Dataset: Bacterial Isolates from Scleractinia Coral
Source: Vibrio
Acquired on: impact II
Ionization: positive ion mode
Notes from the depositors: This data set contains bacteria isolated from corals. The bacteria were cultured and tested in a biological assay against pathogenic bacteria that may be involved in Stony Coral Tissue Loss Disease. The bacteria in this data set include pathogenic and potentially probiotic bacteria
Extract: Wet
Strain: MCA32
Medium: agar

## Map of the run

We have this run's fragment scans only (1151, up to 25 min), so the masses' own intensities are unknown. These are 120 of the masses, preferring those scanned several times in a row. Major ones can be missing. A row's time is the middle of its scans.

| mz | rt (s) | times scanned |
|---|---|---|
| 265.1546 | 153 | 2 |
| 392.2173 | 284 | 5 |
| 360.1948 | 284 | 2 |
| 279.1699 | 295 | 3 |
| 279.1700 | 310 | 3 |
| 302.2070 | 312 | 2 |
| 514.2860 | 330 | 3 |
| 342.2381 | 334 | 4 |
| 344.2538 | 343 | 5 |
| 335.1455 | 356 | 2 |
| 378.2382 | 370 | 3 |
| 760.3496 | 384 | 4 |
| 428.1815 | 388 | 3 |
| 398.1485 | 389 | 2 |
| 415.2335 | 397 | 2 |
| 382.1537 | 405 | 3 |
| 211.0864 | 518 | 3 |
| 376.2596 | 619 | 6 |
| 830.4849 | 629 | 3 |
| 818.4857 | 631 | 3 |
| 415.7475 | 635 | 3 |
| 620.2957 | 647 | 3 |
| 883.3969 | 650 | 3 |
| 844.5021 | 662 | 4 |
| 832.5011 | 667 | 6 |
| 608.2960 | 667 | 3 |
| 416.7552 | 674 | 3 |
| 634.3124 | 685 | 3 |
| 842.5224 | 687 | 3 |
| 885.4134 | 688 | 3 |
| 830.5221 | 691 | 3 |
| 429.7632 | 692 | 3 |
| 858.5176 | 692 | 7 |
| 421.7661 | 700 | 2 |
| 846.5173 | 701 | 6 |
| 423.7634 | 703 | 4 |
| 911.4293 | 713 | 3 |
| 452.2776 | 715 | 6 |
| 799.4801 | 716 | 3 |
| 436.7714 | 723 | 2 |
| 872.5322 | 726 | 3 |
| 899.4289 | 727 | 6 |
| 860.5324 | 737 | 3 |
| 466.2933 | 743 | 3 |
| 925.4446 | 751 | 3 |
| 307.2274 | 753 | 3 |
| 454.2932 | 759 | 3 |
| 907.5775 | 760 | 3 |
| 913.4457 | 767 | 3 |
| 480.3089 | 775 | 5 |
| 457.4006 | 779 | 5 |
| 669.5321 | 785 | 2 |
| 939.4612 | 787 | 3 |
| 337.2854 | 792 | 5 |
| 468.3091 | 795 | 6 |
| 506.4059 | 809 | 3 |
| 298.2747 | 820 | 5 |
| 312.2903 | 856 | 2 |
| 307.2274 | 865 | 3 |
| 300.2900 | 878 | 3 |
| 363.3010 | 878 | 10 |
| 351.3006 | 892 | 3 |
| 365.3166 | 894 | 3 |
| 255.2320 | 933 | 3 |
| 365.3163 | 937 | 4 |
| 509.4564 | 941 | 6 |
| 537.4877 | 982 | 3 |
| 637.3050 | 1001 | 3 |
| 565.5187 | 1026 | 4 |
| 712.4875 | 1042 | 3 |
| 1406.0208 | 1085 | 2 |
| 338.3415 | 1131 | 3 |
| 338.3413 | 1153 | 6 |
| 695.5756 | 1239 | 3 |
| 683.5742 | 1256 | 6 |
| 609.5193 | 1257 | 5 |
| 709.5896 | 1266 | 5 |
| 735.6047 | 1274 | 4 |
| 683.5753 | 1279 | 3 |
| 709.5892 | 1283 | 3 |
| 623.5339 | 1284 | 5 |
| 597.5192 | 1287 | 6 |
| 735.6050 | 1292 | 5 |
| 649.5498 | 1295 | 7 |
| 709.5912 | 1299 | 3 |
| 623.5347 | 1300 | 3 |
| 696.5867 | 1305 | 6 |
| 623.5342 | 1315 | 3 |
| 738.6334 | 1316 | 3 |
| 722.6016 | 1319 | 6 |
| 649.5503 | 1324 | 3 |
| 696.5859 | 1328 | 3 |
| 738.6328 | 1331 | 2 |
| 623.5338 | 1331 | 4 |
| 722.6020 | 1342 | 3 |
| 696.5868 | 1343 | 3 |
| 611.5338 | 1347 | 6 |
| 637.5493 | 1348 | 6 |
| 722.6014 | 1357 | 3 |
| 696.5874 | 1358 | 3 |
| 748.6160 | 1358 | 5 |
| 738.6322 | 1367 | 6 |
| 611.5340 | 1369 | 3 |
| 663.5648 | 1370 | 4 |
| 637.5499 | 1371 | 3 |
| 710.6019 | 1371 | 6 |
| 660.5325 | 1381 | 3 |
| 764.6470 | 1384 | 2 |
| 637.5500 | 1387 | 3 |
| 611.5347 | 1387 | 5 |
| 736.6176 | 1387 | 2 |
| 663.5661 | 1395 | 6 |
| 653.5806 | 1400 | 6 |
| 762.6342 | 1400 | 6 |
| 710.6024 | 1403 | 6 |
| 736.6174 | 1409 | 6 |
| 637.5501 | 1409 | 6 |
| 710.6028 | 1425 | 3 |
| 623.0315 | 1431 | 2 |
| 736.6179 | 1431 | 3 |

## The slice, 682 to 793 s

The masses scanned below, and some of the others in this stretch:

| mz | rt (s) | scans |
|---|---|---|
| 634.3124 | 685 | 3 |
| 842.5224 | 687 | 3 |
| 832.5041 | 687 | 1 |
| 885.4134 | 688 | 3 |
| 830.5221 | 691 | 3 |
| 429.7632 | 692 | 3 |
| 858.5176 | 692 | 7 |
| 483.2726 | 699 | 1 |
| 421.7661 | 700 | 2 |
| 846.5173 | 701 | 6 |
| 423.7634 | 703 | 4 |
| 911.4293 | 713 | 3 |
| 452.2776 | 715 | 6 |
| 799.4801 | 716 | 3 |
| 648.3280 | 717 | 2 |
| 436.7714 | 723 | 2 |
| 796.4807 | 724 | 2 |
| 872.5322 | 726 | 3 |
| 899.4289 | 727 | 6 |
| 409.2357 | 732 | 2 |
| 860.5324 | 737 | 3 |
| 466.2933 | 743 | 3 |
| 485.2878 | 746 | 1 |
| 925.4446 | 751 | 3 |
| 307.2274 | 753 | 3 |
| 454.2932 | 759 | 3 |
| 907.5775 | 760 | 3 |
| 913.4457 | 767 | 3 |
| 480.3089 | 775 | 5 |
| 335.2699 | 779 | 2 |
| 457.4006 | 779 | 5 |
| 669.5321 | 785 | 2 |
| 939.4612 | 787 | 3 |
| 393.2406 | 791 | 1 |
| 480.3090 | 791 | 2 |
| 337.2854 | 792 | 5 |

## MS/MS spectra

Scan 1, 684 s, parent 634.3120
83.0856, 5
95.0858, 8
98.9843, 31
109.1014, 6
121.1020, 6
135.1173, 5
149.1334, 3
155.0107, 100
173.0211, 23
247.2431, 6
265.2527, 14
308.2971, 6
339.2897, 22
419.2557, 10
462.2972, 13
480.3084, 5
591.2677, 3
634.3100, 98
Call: Low-mass fragments fit 135.1173 C10H15+, 109.1014 C8H13+, 95.0858 C7H11+. Formula candidates: C33H49NO9P+, score 0.10. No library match.

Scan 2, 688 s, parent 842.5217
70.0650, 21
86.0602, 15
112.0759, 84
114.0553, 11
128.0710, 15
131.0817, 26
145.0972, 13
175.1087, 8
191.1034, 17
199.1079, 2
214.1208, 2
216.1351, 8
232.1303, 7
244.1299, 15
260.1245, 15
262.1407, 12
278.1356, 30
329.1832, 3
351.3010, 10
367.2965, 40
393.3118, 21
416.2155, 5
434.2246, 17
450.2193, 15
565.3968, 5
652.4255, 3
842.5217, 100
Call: Low-mass fragments fit 145.0972 C6H13N2O2+, 131.0817 C5H11N2O2+, 128.0710 C6H10NO2+, 114.0553 C5H8NO2+, 112.0759 C6H10NO+, 86.0602 C4H8NO+, 70.0650 C4H8N+. Commonly read as 70.0650 (proline immonium), though other structures fit. No confident formula. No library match.

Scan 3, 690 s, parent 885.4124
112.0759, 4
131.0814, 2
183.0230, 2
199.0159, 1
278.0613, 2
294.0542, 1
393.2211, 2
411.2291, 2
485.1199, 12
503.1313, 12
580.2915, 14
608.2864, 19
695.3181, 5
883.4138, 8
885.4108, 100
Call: Low-mass fragments fit 131.0814 C5H11N2O2+, 112.0759 C6H10NO+. No confident formula. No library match.

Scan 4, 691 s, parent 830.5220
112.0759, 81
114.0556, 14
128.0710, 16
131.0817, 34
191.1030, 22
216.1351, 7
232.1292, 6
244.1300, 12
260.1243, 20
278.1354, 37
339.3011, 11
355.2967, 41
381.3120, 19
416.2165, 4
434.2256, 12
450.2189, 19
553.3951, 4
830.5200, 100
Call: Ion formula probably C39H72N7O12+.
Assigned peaks:
- 830.5200 C39H72N7O12+ precursor
- 381.3120 C22H41N2O3+
- 355.2967 C20H39N2O3+
- 339.3011 C20H39N2O2+
- 260.1243 C10H18N3O5+
- 232.1292 C9H18N3O4+
- 216.1351 C9H18N3O3+
- 131.0817 C5H11N2O2+
- 128.0710 C6H10NO2+
- 114.0556 C5H8NO2+
- 112.0759 C6H10NO+

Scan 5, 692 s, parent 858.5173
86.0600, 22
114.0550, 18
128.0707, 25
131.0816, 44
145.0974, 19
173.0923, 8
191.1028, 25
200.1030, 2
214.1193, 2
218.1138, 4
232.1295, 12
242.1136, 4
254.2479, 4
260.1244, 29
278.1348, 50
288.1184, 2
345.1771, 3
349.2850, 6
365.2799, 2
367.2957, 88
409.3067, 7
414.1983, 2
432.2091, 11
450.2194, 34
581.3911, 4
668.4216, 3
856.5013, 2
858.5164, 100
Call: Likely formula C40H71N7O13 ([M+H]+, ion C40H72N7O13+). Class: Carboxylic acids and derivatives.
Chance of each structure for C40H71N7O13 [M+H]+:
- CCCCCCC=CCCCCCCCC(=O)NC(CCCN(O)C(C)=O)C(=O)NC(CCCN(O)C(C)=O)C(=O)NC(CO)C(=O)NC(CCCN(O)C(C)=O)C(=O)O (in silico) 21%
- none of these 79%
Assigned peaks:
- 858.5164 C40H72N7O13+ precursor
- 367.2957 C21H39N2O3+
- 349.2850 C21H37N2O2+
- 278.1348 C10H20N3O6+
- 254.2479 C16H32NO+
- 242.1136 C10H16N3O4+
- 232.1295 C9H18N3O4+
- 218.1138 C8H16N3O4+
- 191.1028 C7H15N2O4+
- 173.0923 C7H13N2O3+
- 145.0974 C6H13N2O2+
- 131.0816 C5H11N2O2+
- 128.0707 C6H10NO2+
- 114.0550 C5H8NO2+
- 86.0600 C4H8NO+

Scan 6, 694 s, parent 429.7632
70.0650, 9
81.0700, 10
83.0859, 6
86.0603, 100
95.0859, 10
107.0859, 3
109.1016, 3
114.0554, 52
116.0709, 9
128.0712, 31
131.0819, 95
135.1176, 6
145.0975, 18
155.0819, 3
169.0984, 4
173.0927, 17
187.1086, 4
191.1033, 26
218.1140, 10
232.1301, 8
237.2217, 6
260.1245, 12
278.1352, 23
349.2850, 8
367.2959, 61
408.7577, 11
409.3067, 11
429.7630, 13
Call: Low-mass fragments fit 145.0975 C6H13N2O2+, 131.0819 C5H11N2O2+, 128.0712 C6H10NO2+, 116.0709 C5H10NO2+, 114.0554 C5H8NO2+, 95.0859 C7H11+, 86.0603 C4H8NO+, 83.0859 C6H11+, 81.0700 C6H9+, 70.0650 C4H8N+. No confident formula. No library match.

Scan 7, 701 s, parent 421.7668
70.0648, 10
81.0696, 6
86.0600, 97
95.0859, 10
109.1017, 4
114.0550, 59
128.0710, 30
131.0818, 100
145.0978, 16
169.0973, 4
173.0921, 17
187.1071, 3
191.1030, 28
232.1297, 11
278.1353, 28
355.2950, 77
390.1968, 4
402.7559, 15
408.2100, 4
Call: Low-mass fragments fit 173.0921 C7H13N2O3+, 145.0978 C6H13N2O2+, 131.0818 C5H11N2O2+, 128.0710 C6H10NO2+, 114.0550 C5H8NO2+, 95.0859 C7H11+, 86.0600 C4H8NO+, 81.0696 C6H9+, 70.0648 C4H8N+. No confident formula. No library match.

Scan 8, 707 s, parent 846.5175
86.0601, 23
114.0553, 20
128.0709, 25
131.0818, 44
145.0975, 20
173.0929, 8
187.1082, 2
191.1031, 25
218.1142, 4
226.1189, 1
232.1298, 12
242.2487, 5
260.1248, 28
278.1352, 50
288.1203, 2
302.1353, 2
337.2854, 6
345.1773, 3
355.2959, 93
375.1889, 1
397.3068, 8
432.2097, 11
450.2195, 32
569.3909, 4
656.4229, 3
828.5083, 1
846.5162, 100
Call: Likely formula C39H71N7O13 ([M+H]+, ion C39H72N7O13+). Class: Carboxylic acids and derivatives.
Chance of each structure for C39H71N7O13 [M+H]+:
- CCCCCCCCCCCCCCC(=O)NC(CCCN(O)C(C)=O)C(=O)NC(CCCN(O)C(C)=O)C(=O)NC(CO)C(=O)NC(CCCN(O)C(C)=O)C(=O)O (in silico) 11%
- CC(=O)N(O)CCCC(NC(=O)C(CO)NC(=O)C(CCCN(O)C(C)=O)NC(=O)C(CCCN(O)C(C)=O)NC(=O)CCCCCCCCCCCC(C)C)C(=O)O (in silico) 6%
- CCC(C)CCCCCCCCCCC(=O)NC(CCCN(O)C(C)=O)C(=O)NC(CCCN(O)C(C)=O)C(=O)NC(CO)C(=O)NC(CCCN(O)C(C)=O)C(=O)O (in silico) 3%
- none of these 80%
Assigned peaks:
- 846.5162 C39H72N7O13+ precursor
- 432.2097 C17H30N5O8+
- 355.2959 C20H39N2O3+
- 337.2854 C20H37N2O2+
- 242.2487 C15H32NO+
- 173.0929 C7H13N2O3+
- 145.0975 C6H13N2O2+
- 131.0818 C5H11N2O2+
- 128.0709 C6H10NO2+
- 114.0553 C5H8NO2+
- 86.0601 C4H8NO+

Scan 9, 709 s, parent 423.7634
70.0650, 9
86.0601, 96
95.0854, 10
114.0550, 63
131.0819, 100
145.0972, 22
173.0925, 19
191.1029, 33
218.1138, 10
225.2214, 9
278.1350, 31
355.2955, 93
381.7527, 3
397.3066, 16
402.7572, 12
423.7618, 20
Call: Low-mass fragments fit 173.0925 C7H13N2O3+, 145.0972 C6H13N2O2+, 131.0819 C5H11N2O2+, 114.0550 C5H8NO2+, 95.0854 C7H11+, 86.0601 C4H8NO+, 70.0650 C4H8N+. No confident formula. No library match.

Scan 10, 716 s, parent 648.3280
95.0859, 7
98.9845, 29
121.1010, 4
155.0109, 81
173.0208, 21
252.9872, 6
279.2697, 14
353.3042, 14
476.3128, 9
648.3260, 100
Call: Low-mass fragments fit 121.1010 C9H13+, 95.0859 C7H11+. No confident formula. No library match.

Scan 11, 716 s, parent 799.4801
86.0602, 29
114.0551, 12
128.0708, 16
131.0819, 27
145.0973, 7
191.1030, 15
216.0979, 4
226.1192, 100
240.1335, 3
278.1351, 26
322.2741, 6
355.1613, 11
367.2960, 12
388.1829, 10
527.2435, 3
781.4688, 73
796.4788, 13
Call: Neutral losses: H2O to 781.4688. Low-mass fragments fit 145.0973 C6H13N2O2+, 131.0819 C5H11N2O2+, 128.0708 C6H10NO2+, 114.0551 C5H8NO2+, 86.0602 C4H8NO+. No confident formula. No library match.

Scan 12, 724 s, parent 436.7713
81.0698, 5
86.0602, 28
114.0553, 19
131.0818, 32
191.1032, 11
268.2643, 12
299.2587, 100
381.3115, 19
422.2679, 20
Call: Low-mass fragments fit 131.0818 C5H11N2O2+, 114.0553 C5H8NO2+, 86.0602 C4H8NO+. No confident formula. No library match.

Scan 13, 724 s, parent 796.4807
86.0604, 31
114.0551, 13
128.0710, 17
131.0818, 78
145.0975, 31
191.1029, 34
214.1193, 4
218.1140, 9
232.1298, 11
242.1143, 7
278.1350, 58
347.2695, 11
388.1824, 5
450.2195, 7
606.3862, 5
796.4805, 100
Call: Low-mass fragments fit 145.0975 C6H13N2O2+, 131.0818 C5H11N2O2+, 128.0710 C6H10NO2+, 114.0551 C5H8NO2+, 86.0604 C4H8NO+. No confident formula. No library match.

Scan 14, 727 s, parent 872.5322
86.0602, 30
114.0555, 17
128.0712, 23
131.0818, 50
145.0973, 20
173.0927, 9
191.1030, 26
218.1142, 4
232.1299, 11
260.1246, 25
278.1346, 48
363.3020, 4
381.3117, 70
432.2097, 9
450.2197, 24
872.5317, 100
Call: The ion is C41H74N7O13+.
Assigned peaks:
- 872.5317 C41H74N7O13+ precursor
- 432.2097 C17H30N5O8+
- 381.3117 C22H41N2O3+
- 363.3020 C22H39N2O2+
- 278.1346 C10H20N3O6+
- 173.0927 C7H13N2O3+
- 145.0973 C6H13N2O2+
- 131.0818 C5H11N2O2+
- 128.0712 C6H10NO2+
- 114.0555 C5H8NO2+
- 86.0602 C4H8NO+

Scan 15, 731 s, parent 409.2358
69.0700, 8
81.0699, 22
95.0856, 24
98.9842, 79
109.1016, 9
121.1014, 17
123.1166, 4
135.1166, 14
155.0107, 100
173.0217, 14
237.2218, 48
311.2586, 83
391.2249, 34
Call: A weak lead: LPA 16:1, C19H37O7P, [M+H]+.
Assigned peaks:
- 391.2249 C19H36O6P+ (H2O lost)
- 311.2586 C19H35O3+ (H3PO4 lost)
- 237.2218 C16H29O+
- 173.0217 C3H10O6P+
- 155.0107 C3H8O5P+
- 135.1166 C10H15+
- 123.1166 C9H15+
- 121.1014 C9H13+
- 109.1016 C8H13+
- 98.9842 H4O4P+
- 95.0856 C7H11+
- 81.0699 C6H9+
- 69.0700 C5H9+

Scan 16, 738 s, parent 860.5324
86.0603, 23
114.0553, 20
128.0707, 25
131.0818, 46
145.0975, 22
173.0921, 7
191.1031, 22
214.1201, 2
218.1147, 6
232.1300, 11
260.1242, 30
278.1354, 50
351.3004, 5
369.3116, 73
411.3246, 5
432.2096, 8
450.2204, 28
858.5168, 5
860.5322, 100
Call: Likely formula C40H73N7O13 ([M+H]+, ion C40H74N7O13+).
Chance of each structure for C40H73N7O13 [M+H]+:
- CCCCCCCCCCCCCCCC(=O)NC(CCCN(O)C(C)=O)C(=O)NC(CCCN(O)C(C)=O)C(=O)NC(CO)C(=O)NC(CCCN(O)C(C)=O)C(=O)O (in silico) 20%
- none of these 80%
Assigned peaks:
- 860.5322 C40H74N7O13+ precursor
- 432.2096 C17H30N5O8+
- 369.3116 C21H41N2O3+
- 351.3004 C21H39N2O2+
- 260.1242 C10H18N3O5+
- 218.1147 C9H12N7+
- 173.0921 C7H13N2O3+
- 145.0975 C6H13N2O2+
- 131.0818 C5H11N2O2+
- 128.0707 C6H10NO2+
- 114.0553 C5H8NO2+
- 86.0603 C4H8NO+

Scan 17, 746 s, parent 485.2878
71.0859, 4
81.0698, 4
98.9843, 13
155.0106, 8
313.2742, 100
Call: A weak lead: LPG 16:0, C22H45O9P, [M+H]+.
Assigned peaks:
- 313.2742 C19H37O3+
- 155.0106 C3H8O5P+
- 98.9843 H4O4P+
- 81.0698 C6H9+

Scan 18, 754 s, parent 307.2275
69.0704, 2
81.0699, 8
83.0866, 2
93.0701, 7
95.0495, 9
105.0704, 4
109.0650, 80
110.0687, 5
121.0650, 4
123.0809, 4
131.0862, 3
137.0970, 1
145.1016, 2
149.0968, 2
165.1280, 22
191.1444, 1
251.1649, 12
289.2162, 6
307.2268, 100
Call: Likely formula C19H30O3 ([M+H]+, ion C19H31O3+).
Chance of each structure for C19H30O3 [M+H]+:
- 9-(3-methyl-5-pentylfuran-2-yl)non-8-enoic acid, CCCCCc1cc(C)c(C=CCCCCCCC(=O)O)o1 20%
- none of these 80%
Assigned peaks:
- 307.2268 C19H31O3+ precursor
- 289.2162 C19H29O2+ (H2O lost)
- 251.1649 C15H23O3+ (C4H8 lost)
- 165.1280 C11H17O+
- 123.0809 C8H11O+
- 121.0650 C8H9O+
- 109.0650 C7H9O+
- 105.0704 C8H9+
- 95.0495 C6H7O+
- 93.0701 C7H9+
- 81.0699 C6H9+

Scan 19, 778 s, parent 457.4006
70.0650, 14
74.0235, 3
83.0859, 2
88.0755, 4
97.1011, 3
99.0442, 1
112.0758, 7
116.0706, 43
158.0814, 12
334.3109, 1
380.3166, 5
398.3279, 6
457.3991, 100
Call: Neutral losses: C3H9N to 398.3279. Low-mass fragments fit 158.0814 C7H12NO3+, 116.0706 C5H10NO2+, 112.0758 C6H10NO+, 97.1011 C7H13+, 88.0755 C4H10NO+, 83.0859 C6H11+, 74.0235 C2H4NO2+, 70.0650 C4H8N+. Commonly read as 70.0650 (proline immonium), though other structures fit. Formula candidates: C26H53N2O4+, score 0.33. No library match.

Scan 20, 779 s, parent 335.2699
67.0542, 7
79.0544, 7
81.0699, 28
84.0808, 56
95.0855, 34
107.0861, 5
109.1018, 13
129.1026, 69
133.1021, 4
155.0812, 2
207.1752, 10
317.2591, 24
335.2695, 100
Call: The ion is C20H35N2O2+. Class: Carboxylic acids and derivatives.
Assigned peaks:
- 335.2695 C20H35N2O2+ precursor
- 317.2591 C20H33N2O+ (H2O lost)
- 207.1752 C14H23O+
- 133.1021 C10H13+
- 129.1026 C6H13N2O+
- 109.1018 C8H13+
- 107.0861 C8H11+
- 95.0855 C7H11+
- 84.0808 C5H10N+
- 81.0699 C6H9+
- 79.0544 C6H7+
- 67.0542 C5H7+

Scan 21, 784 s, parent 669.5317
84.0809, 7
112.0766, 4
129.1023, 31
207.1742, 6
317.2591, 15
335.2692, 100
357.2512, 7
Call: Ion formula probably C40H69N4O4+. Class: Carboxylic acids and derivatives.
Assigned peaks:
- 335.2692 C20H35N2O2+
- 317.2591 C20H33N2O+
- 207.1742 C14H23O+
- 129.1023 C6H13N2O+
- 84.0809 C5H10N+

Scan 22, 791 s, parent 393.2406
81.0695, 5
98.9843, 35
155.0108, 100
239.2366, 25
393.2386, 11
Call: Ion formula probably C19H38O6P+.
Chance of each structure for C19H37O6P [M+H]+:
- CPA(16:0/0:0), CCCCCCCCCCCCCCCC(=O)OCC1COP(=O)(O)O1 18%
- none of these 82%
Assigned peaks:
- 393.2386 C19H38O6P+ precursor
- 239.2366 C16H31O+
- 155.0108 C3H8O5P+
- 98.9843 H4O4P+
- 81.0695 C6H9+

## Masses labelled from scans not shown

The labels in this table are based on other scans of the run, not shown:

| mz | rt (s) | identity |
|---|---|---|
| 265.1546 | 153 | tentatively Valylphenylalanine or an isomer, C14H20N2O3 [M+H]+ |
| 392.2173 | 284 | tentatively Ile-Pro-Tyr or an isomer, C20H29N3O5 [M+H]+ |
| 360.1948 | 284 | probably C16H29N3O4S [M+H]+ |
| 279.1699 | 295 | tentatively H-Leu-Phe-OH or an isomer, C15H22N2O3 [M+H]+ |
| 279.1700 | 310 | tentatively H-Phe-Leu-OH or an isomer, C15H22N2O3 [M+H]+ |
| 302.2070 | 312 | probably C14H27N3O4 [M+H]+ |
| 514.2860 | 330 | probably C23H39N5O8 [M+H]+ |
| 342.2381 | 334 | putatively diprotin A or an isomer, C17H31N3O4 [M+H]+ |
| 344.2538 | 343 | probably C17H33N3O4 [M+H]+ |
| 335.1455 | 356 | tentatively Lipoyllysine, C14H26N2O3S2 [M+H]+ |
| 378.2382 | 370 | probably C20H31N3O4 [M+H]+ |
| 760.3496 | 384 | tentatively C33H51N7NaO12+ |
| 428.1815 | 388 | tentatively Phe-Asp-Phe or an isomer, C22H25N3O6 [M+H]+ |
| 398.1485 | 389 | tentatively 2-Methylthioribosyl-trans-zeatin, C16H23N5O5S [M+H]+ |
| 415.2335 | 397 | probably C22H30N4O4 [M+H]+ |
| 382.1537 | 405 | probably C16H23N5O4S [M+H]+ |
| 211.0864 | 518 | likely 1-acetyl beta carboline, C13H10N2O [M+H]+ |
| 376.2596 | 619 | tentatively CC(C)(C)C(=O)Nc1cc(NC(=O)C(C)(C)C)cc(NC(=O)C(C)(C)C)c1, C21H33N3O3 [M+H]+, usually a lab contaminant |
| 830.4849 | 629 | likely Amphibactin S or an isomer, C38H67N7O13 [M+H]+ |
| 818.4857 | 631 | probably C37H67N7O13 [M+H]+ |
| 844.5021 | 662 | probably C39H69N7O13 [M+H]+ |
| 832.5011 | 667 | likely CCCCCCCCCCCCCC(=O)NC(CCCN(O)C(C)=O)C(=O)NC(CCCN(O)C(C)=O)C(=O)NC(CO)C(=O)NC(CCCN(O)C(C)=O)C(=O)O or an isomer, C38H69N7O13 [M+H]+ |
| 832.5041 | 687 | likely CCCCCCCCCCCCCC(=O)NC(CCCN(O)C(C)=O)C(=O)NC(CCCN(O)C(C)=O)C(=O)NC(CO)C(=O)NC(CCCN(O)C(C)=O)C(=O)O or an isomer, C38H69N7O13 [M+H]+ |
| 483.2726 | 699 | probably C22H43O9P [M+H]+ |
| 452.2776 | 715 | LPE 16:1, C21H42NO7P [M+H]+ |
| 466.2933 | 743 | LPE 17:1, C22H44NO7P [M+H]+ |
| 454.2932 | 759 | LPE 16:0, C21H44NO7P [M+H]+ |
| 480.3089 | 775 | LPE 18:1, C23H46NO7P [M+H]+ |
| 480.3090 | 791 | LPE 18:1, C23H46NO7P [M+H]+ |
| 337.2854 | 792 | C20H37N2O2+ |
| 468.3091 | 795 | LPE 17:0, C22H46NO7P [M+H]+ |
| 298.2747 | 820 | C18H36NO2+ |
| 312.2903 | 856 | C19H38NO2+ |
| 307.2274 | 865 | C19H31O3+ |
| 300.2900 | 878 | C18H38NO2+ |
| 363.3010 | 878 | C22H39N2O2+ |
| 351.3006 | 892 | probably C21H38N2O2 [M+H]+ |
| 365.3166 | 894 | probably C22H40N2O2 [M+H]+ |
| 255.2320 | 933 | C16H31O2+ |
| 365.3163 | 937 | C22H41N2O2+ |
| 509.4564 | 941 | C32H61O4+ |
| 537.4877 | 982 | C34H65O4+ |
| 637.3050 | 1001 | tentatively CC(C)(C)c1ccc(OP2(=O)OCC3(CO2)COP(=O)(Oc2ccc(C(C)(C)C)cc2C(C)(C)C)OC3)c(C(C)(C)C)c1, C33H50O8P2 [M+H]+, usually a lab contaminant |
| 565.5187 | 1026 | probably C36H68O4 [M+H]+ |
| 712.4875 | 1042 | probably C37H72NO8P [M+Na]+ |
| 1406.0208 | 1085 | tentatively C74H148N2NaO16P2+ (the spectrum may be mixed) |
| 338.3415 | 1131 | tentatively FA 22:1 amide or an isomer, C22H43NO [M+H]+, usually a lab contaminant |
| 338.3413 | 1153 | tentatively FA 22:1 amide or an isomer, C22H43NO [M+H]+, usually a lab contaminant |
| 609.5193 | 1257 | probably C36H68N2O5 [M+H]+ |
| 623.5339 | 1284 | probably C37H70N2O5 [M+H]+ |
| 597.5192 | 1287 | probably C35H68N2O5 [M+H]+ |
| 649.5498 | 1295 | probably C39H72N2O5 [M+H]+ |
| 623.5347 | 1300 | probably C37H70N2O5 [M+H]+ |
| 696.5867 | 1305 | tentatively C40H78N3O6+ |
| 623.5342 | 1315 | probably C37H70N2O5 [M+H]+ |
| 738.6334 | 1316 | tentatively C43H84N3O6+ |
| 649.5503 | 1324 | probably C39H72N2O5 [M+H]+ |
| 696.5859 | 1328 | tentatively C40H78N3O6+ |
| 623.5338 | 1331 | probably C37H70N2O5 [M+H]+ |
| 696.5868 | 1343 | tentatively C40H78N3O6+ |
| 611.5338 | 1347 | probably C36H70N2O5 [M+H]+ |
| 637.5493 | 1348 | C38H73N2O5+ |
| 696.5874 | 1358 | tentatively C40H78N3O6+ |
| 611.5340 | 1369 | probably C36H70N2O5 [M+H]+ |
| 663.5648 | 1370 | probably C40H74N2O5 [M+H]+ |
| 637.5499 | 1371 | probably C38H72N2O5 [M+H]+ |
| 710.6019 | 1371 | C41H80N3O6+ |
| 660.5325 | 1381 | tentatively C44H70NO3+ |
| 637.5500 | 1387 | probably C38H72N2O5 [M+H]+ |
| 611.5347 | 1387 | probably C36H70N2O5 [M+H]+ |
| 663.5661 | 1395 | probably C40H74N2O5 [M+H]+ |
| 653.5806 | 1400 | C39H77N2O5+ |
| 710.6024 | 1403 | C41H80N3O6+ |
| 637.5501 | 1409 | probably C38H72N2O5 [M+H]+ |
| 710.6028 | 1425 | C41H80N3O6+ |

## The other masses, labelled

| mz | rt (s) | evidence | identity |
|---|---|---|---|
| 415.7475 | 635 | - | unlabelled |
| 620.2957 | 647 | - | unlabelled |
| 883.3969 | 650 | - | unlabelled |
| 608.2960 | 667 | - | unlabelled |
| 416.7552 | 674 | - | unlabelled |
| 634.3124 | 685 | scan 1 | unlabelled |
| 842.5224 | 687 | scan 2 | unlabelled |
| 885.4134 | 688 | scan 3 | unlabelled |
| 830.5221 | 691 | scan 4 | tentatively C39H72N7O12+ |
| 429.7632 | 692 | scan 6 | unlabelled |
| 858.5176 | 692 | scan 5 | probably C40H71N7O13 [M+H]+ |
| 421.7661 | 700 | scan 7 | unlabelled |
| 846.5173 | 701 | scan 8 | probably C39H71N7O13 [M+H]+ |
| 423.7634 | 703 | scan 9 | unlabelled |
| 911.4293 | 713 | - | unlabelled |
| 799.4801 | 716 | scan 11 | unlabelled |
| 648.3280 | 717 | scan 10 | unlabelled |
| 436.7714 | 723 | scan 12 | unlabelled |
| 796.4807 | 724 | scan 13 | unlabelled |
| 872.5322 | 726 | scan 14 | C41H74N7O13+ |
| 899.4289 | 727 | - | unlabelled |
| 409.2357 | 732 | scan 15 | tentatively LPA 16:1, C19H37O7P [M+H]+ |
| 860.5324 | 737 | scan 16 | probably C40H73N7O13 [M+H]+ |
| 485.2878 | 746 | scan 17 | tentatively LPG 16:0, C22H45O9P [M+H]+ |
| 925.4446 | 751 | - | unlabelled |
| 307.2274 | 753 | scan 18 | probably C19H30O3 [M+H]+ |
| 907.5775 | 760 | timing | probably [2M+H]+ of the molecule that gives 454.2932 (LPE 16:0) |
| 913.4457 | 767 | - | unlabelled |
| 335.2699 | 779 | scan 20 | C20H35N2O2+ |
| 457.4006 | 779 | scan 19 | unlabelled |
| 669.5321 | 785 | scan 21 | tentatively C40H69N4O4+ |
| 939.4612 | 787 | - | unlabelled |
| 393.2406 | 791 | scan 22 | tentatively C19H38O6P+ |
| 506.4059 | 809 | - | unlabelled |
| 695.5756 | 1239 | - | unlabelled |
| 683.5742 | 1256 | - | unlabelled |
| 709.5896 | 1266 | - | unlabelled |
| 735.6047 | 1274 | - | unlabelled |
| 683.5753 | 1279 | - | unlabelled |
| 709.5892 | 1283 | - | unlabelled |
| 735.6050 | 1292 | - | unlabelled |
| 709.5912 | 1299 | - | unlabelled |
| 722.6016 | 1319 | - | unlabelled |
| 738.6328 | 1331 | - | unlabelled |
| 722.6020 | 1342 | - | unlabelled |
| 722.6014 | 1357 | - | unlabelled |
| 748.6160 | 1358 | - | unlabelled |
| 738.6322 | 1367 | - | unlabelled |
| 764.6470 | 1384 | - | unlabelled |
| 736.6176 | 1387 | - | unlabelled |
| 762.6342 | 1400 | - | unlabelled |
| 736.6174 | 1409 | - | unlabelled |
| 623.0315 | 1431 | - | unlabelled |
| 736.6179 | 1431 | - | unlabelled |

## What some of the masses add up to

- At 759 s, 2 masses probably come from one molecule, LPE 16:0 (C21H44NO7P): 454.2932 [M+H]+ and 907.5775 [2M+H]+.